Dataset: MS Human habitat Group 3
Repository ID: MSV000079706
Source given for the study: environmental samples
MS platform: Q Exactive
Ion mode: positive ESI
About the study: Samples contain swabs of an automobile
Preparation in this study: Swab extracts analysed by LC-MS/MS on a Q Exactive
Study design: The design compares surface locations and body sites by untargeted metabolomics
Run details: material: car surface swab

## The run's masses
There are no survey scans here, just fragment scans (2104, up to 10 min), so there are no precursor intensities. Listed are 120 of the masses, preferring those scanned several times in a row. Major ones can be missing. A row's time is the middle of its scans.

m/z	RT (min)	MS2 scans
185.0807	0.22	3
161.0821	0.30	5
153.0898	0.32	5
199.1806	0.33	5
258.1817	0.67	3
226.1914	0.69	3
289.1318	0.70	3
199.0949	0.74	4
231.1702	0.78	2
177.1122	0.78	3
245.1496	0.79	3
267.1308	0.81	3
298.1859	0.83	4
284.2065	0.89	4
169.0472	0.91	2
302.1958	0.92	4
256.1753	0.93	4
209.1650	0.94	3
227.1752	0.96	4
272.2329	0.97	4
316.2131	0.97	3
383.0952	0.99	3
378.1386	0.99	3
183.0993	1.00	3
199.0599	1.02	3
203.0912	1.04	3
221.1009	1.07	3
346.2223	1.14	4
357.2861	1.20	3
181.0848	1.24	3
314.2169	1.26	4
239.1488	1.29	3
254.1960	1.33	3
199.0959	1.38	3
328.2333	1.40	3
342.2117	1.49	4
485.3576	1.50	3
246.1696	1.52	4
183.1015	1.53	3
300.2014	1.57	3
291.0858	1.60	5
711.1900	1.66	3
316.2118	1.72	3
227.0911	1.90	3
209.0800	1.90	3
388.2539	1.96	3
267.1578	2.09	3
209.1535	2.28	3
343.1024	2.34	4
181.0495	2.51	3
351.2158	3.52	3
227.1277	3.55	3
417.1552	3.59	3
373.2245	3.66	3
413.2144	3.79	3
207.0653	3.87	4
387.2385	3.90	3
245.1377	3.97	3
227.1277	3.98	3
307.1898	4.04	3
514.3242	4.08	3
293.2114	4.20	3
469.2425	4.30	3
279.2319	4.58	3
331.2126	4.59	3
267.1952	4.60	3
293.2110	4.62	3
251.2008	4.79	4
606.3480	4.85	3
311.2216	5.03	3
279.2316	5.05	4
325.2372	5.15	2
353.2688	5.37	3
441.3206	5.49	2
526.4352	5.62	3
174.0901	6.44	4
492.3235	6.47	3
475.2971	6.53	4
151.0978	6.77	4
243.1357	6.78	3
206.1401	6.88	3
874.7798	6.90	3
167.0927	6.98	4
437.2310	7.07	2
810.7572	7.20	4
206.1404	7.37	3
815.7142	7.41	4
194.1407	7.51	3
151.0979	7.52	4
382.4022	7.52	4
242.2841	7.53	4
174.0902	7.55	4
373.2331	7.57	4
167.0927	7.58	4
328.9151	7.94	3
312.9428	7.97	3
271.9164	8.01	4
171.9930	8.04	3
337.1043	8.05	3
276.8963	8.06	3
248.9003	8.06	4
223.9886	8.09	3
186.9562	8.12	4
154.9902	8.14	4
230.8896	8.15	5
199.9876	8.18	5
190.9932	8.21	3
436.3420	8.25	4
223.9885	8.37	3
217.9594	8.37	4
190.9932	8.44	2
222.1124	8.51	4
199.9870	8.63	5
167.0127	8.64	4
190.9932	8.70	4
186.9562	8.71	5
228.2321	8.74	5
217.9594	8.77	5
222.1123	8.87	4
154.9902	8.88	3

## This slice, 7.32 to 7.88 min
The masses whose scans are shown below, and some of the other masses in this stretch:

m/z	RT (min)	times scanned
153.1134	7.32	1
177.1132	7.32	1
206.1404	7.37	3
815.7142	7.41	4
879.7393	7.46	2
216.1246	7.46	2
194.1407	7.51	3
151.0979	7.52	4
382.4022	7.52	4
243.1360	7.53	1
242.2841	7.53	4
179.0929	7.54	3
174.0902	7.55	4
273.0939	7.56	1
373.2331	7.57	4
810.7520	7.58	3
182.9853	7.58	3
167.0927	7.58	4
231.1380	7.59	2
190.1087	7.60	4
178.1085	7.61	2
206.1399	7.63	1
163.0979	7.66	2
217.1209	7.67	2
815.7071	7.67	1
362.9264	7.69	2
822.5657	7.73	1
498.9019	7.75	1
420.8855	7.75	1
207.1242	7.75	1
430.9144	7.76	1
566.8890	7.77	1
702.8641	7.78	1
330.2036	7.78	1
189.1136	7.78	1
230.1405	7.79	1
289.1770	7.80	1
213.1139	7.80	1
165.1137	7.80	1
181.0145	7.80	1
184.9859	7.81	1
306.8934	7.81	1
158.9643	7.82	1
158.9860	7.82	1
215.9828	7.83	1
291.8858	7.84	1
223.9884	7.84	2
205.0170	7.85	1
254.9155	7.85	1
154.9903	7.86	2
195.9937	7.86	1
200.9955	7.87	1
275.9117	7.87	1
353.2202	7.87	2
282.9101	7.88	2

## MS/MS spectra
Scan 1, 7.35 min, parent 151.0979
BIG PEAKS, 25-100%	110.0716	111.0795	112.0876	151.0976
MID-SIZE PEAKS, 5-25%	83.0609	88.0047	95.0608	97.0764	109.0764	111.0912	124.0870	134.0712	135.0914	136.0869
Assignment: The ion is C7H11N4+.
Assigned peaks: 151.0976 precursor; 134.0712 C7H8N3+ (loss of NH3); 124.0870 C6H10N3+ (loss of HCN); 112.0876 C5H10N3+ (loss of C2HN); 111.0912 C6H11N2+ (loss of CN2); 110.0716 C5H8N3+ (loss of C2H3N); 109.0764 C6H9N2+ (loss of CH2N2); 97.0764 C5H9N2+ (loss of C2H2N2); 95.0608 C5H7N2+ (loss of C2H4N2); 83.0609 C4H7N2+ (loss of C3H4N2)

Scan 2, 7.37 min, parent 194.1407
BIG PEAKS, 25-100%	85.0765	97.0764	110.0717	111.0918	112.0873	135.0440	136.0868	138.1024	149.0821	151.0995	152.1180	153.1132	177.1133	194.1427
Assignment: Tentative formulas, best first: C9H16N5+ 0.69. If C9H16N5+: peaks explained: 153.1132 C7H13N4+, 152.1180 C8H14N3+, 149.0821 C7H9N4+, 138.1024 C7H12N3+, 136.0868 C7H10N3+, 112.0873 C5H10N3+, 111.0918 C6H11N2+, 110.0717 C5H8N3+, 97.0764 C5H9N2+, 85.0765 C4H9N2+. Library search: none.

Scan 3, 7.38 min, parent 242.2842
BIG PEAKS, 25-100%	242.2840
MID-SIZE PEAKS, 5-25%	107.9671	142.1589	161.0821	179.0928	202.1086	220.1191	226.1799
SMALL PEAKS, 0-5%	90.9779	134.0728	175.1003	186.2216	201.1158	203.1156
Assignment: Tentative composition C16H36N+.

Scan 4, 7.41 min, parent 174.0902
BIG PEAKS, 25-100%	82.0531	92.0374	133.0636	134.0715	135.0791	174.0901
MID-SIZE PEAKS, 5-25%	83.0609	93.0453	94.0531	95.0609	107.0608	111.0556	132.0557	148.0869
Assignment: Small ions: 134.0715 C7H8N3+, 132.0557 C7H6N3+, 107.0608 C6H7N2+. Formula: undetermined. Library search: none.

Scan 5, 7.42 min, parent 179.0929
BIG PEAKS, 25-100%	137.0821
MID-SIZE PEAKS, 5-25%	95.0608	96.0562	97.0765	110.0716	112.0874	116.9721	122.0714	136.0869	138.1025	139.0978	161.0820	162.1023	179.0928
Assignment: The ion is C8H11N4O+.
Assigned peaks: 179.0928 precursor; 161.0820 C8H9N4+ (loss of H2O); 137.0821 C6H9N4+ (loss of C2H2O); 136.0869 C7H10N3+ (loss of HNCO); 122.0714 C6H8N3+ (loss of C2H3NO); 112.0874 C5H10N3+ (loss of C3HNO); 110.0716 C5H8N3+ (loss of C3H3NO); 97.0765 C5H9N2+ (loss of C3H2N2O); 96.0562 C4H6N3+ (loss of C4H5NO); 95.0608 C5H7N2+ (loss of C3H4N2O)

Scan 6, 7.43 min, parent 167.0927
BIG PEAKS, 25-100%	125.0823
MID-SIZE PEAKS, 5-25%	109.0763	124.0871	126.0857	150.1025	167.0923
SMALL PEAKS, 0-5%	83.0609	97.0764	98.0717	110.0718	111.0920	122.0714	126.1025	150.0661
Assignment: Likely formula C7H10N4O ([M+H]+, ion C7H11N4O+). Class: Organonitrogen compounds.
Assigned peaks: 167.0923 precursor; 125.0823 C5H9N4+ (loss of C2H2O); 124.0871 C6H10N3+ (loss of HNCO); 109.0763 C6H9N2+ (loss of CH2N2O)
Ranked candidates for C7H10N4O [M+H]+: CC(=O)Nc1nc(C)nc(C)n1 (in silico): 0.06; CC(=O)Nc1nnc(C)c(C)n1 (in silico): 0.05; N-[6-(methylamino)pyrimidin-4-yl]acetamide, CNc1cc(NC(C)=O)ncn1: 0.04; none of these: 0.85

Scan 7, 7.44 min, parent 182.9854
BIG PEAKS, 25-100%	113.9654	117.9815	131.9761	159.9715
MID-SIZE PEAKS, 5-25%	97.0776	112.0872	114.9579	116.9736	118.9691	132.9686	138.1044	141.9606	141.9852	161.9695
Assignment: Reads as inorganic or metal-containing ion.

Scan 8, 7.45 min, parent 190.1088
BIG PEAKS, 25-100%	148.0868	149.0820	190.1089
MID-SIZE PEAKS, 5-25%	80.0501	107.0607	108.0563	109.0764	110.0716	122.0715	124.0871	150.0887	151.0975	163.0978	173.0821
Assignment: The ion is C9H12N5+.
Assigned peaks: 190.1089 precursor; 173.0821 C9H9N4+ (loss of NH3); 163.0978 C8H11N4+ (loss of HCN); 151.0975 C7H11N4+ (loss of C2HN); 149.0820 C7H9N4+ (loss of C2H3N); 148.0868 C8H10N3+ (loss of CH2N2); 124.0871 C6H10N3+ (loss of C3H2N2); 122.0715 C6H8N3+ (loss of C3H4N2); 110.0716 C5H8N3+ (loss of C4H4N2); 109.0764 C6H9N2+ (loss of C3H3N3); 108.0563 C5H6N3+ (loss of C4H6N2); 107.0607 C6H7N2+ (loss of C3H5N3); 80.0501 C5H6N+

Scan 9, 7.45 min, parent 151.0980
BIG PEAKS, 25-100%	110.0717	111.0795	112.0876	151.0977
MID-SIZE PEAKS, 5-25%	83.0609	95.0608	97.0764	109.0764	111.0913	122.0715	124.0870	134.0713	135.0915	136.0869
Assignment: The ion is C7H11N4+.
Assigned peaks: 151.0977 precursor; 134.0713 C7H8N3+ (loss of NH3); 124.0870 C6H10N3+ (loss of HCN); 122.0715 C6H8N3+ (loss of CH3N); 112.0876 C5H10N3+ (loss of C2HN); 111.0913 C6H11N2+ (loss of CN2); 110.0717 C5H8N3+ (loss of C2H3N); 109.0764 C6H9N2+ (loss of CH2N2); 97.0764 C5H9N2+ (loss of C2H2N2); 95.0608 C5H7N2+ (loss of C2H4N2); 83.0609 C4H7N2+ (loss of C3H4N2)

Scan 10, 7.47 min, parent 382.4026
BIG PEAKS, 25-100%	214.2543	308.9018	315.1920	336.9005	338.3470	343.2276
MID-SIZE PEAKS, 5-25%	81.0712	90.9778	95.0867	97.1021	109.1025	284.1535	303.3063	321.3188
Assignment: Small ions: 97.1021 C7H13+. Formula: undetermined. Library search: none.

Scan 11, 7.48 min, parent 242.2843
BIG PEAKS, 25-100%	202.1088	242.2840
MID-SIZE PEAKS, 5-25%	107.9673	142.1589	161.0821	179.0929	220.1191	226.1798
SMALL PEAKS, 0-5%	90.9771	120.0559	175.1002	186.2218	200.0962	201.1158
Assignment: Tentative composition C16H36N+.

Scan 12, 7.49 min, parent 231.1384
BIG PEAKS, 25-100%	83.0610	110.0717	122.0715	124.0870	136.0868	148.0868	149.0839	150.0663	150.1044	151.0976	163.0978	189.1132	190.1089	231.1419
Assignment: Small ions: 124.0870 C6H10N3+, 83.0610 C4H7N2+. Formula: undetermined. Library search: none.

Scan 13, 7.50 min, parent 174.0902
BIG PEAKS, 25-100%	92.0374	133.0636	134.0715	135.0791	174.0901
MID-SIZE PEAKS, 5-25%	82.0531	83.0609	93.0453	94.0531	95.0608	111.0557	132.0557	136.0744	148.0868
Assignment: Small ions: 134.0715 C7H8N3+, 132.0557 C7H6N3+. Formula: undetermined. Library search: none.

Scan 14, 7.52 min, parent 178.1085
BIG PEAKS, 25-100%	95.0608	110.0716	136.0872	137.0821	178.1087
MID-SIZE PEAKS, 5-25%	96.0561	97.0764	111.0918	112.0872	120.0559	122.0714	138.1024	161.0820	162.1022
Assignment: The ion is C8H12N5+.
Assigned peaks: 178.1087 precursor; 161.0820 C8H9N4+ (loss of NH3); 138.1024 C7H12N3+ (loss of CN2); 137.0821 C6H9N4+ (loss of C2H3N); 136.0872 C7H10N3+ (loss of CH2N2); 122.0714 C6H8N3+ (loss of C2H4N2); 120.0559 C6H6N3+ (loss of C2H6N2); 112.0872 C5H10N3+ (loss of C3H2N2); 111.0918 C6H11N2+ (loss of C2HN3); 110.0716 C5H8N3+ (loss of C3H4N2); 97.0764 C5H9N2+ (loss of C3H3N3); 96.0561 C4H6N3+ (loss of C4H6N2); 95.0608 C5H7N2+ (loss of C3H5N3)

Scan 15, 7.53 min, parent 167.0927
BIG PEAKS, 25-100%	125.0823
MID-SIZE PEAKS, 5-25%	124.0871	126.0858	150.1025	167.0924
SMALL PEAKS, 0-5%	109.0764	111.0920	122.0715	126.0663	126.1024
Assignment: The ion is C7H11N4O+. Class: Organonitrogen compounds.
Assigned peaks: 167.0924 precursor; 125.0823 C5H9N4+ (loss of C2H2O); 124.0871 C6H10N3+ (loss of HNCO); 109.0764 C6H9N2+ (loss of CH2N2O)

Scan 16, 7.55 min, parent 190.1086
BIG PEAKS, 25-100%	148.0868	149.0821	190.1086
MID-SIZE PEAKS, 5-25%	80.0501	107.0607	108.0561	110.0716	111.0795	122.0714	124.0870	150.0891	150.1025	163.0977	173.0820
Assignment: The ion is C9H12N5+.
Assigned peaks: 190.1086 precursor; 173.0820 C9H9N4+ (loss of NH3); 163.0977 C8H11N4+ (loss of HCN); 150.1025 C8H12N3+ (loss of CN2); 149.0821 C7H9N4+ (loss of C2H3N); 148.0868 C8H10N3+ (loss of CH2N2); 124.0870 C6H10N3+ (loss of C3H2N2); 122.0714 C6H8N3+ (loss of C3H4N2); 110.0716 C5H8N3+ (loss of C4H4N2); 108.0561 C5H6N3+ (loss of C4H6N2); 107.0607 C6H7N2+ (loss of C3H5N3); 80.0501 C5H6N+

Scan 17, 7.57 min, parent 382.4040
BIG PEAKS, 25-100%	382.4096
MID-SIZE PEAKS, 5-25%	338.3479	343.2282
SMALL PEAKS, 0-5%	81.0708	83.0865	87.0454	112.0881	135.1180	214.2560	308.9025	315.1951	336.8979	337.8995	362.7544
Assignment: Small ions: 83.0865 C6H11+, 81.0708 C6H9+. Formula: undetermined. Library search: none.

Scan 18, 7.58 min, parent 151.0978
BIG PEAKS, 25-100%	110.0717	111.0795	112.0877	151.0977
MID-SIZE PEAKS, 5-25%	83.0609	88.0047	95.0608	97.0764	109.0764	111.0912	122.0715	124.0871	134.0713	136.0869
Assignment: The ion is C7H11N4+.
Assigned peaks: 151.0977 precursor; 134.0713 C7H8N3+ (loss of NH3); 124.0871 C6H10N3+ (loss of HCN); 122.0715 C6H8N3+ (loss of CH3N); 112.0877 C5H10N3+ (loss of C2HN); 111.0912 C6H11N2+ (loss of CN2); 110.0717 C5H8N3+ (loss of C2H3N); 109.0764 C6H9N2+ (loss of CH2N2); 97.0764 C5H9N2+ (loss of C2H2N2); 95.0608 C5H7N2+ (loss of C2H4N2); 83.0609 C4H7N2+ (loss of C3H4N2)

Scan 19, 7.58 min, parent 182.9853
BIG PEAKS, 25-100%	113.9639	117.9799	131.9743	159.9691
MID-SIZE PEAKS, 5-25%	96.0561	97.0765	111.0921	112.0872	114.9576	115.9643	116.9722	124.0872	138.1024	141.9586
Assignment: Reads as inorganic or metal-containing ion.

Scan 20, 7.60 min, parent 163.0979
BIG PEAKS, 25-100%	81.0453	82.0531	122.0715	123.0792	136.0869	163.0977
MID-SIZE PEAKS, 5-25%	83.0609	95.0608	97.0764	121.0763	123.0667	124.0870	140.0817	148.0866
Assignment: The ion is C8H11N4+.
Assigned peaks: 163.0977 precursor; 136.0869 C7H10N3+ (loss of HCN); 124.0870 C6H10N3+ (loss of C2HN); 123.0792 C6H9N3+•; 123.0667 C5H7N4+ (loss of C3H4); 122.0715 C6H8N3+ (loss of C2H3N); 121.0763 C7H9N2+ (loss of CH2N2); 97.0764 C5H9N2+ (loss of C3H2N2); 95.0608 C5H7N2+ (loss of C3H4N2); 83.0609 C4H7N2+ (loss of C4H4N2); 81.0453 C4H5N2+ (loss of C4H6N2)

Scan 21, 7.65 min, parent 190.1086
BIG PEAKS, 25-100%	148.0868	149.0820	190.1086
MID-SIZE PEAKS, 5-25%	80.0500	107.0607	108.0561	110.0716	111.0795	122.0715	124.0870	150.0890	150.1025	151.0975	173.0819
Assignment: The ion is C9H12N5+.
Assigned peaks: 190.1086 precursor; 173.0819 C9H9N4+ (loss of NH3); 151.0975 C7H11N4+ (loss of C2HN); 150.1025 C8H12N3+ (loss of CN2); 149.0820 C7H9N4+ (loss of C2H3N); 148.0868 C8H10N3+ (loss of CH2N2); 124.0870 C6H10N3+ (loss of C3H2N2); 122.0715 C6H8N3+ (loss of C3H4N2); 110.0716 C5H8N3+ (loss of C4H4N2); 108.0561 C5H6N3+ (loss of C4H6N2); 107.0607 C6H7N2+ (loss of C3H5N3); 80.0500 C5H6N+

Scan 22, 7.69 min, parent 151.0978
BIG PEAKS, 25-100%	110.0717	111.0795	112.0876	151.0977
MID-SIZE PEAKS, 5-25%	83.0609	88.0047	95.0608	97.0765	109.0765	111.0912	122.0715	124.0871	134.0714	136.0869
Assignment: The ion is C7H11N4+.
Assigned peaks: 151.0977 precursor; 134.0714 C7H8N3+ (loss of NH3); 124.0871 C6H10N3+ (loss of HCN); 122.0715 C6H8N3+ (loss of CH3N); 112.0876 C5H10N3+ (loss of C2HN); 111.0912 C6H11N2+ (loss of CN2); 110.0717 C5H8N3+ (loss of C2H3N); 109.0765 C6H9N2+ (loss of CH2N2); 97.0765 C5H9N2+ (loss of C2H2N2); 95.0608 C5H7N2+ (loss of C2H4N2); 83.0609 C4H7N2+ (loss of C3H4N2)

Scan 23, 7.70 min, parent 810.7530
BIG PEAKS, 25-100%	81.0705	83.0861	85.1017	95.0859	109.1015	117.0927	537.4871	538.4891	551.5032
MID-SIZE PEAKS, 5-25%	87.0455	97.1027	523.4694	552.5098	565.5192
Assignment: Level 3: TG 47:0 | C50H96O6 | [M+NH4]+.
Assigned peaks: 565.5192 C36H69O4+; 551.5032 C35H67O4+; 537.4871 C34H65O4+; 109.1015 C8H13+; 95.0859 C7H11+; 85.1017 C6H13+; 83.0861 C6H11+; 81.0705 C6H9+

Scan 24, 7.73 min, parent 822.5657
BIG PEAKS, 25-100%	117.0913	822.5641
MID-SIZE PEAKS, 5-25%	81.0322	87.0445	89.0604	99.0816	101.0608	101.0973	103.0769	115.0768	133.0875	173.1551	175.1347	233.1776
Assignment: Small ions: 117.0913 C6H13O2+, 89.0604 C4H9O2+, 87.0445 C4H7O2+. Often a marker: 89.0604 (polyethylene glycol unit); isomers are possible. Formula: undetermined. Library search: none.

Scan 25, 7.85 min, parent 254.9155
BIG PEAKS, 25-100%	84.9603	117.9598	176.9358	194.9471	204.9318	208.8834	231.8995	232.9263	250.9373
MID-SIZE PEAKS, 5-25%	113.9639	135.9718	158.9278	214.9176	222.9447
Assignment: Reads as inorganic or metal-containing ion.

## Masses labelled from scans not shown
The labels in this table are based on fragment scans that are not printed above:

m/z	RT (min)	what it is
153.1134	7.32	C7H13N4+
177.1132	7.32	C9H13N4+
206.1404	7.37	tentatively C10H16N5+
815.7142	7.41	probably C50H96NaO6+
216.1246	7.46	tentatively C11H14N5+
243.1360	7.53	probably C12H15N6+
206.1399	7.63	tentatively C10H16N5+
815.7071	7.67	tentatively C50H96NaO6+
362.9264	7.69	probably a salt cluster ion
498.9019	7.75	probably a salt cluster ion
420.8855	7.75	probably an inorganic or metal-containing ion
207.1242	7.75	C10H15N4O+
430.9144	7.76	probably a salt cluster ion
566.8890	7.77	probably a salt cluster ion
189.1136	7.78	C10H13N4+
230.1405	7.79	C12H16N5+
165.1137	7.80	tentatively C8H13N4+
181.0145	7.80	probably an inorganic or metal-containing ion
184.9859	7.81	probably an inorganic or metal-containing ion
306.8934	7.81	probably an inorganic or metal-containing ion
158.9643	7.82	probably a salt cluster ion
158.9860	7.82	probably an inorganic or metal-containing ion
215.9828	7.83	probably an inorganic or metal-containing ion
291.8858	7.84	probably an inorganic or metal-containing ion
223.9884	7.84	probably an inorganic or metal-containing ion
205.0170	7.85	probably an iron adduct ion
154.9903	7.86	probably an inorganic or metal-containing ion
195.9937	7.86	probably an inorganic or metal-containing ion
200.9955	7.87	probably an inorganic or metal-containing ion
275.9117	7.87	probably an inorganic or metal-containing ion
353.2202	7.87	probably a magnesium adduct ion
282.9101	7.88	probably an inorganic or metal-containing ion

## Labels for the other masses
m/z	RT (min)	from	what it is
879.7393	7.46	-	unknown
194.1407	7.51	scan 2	unknown
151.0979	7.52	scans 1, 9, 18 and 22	C7H11N4+
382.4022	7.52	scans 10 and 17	unknown
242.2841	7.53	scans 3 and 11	tentatively C16H36N+
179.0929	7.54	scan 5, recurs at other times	C8H11N4O+ (perhaps background, or a peak's tail)
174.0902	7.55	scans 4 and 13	unknown
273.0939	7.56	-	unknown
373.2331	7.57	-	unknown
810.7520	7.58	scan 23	TG 47:0, C50H96O6 [M+NH4]+
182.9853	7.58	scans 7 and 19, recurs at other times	probably an inorganic or metal-containing ion (perhaps background, or a peak's tail)
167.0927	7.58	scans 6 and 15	probably C7H10N4O [M+H]+
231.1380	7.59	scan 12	unknown
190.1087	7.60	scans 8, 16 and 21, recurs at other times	C9H12N5+ (perhaps background, or a peak's tail)
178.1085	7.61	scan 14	C8H12N5+
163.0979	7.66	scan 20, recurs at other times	C8H11N4+ (perhaps background, or a peak's tail)
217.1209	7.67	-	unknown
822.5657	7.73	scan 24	unknown
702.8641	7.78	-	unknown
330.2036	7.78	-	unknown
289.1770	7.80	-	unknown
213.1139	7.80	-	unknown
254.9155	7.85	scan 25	probably an inorganic or metal-containing ion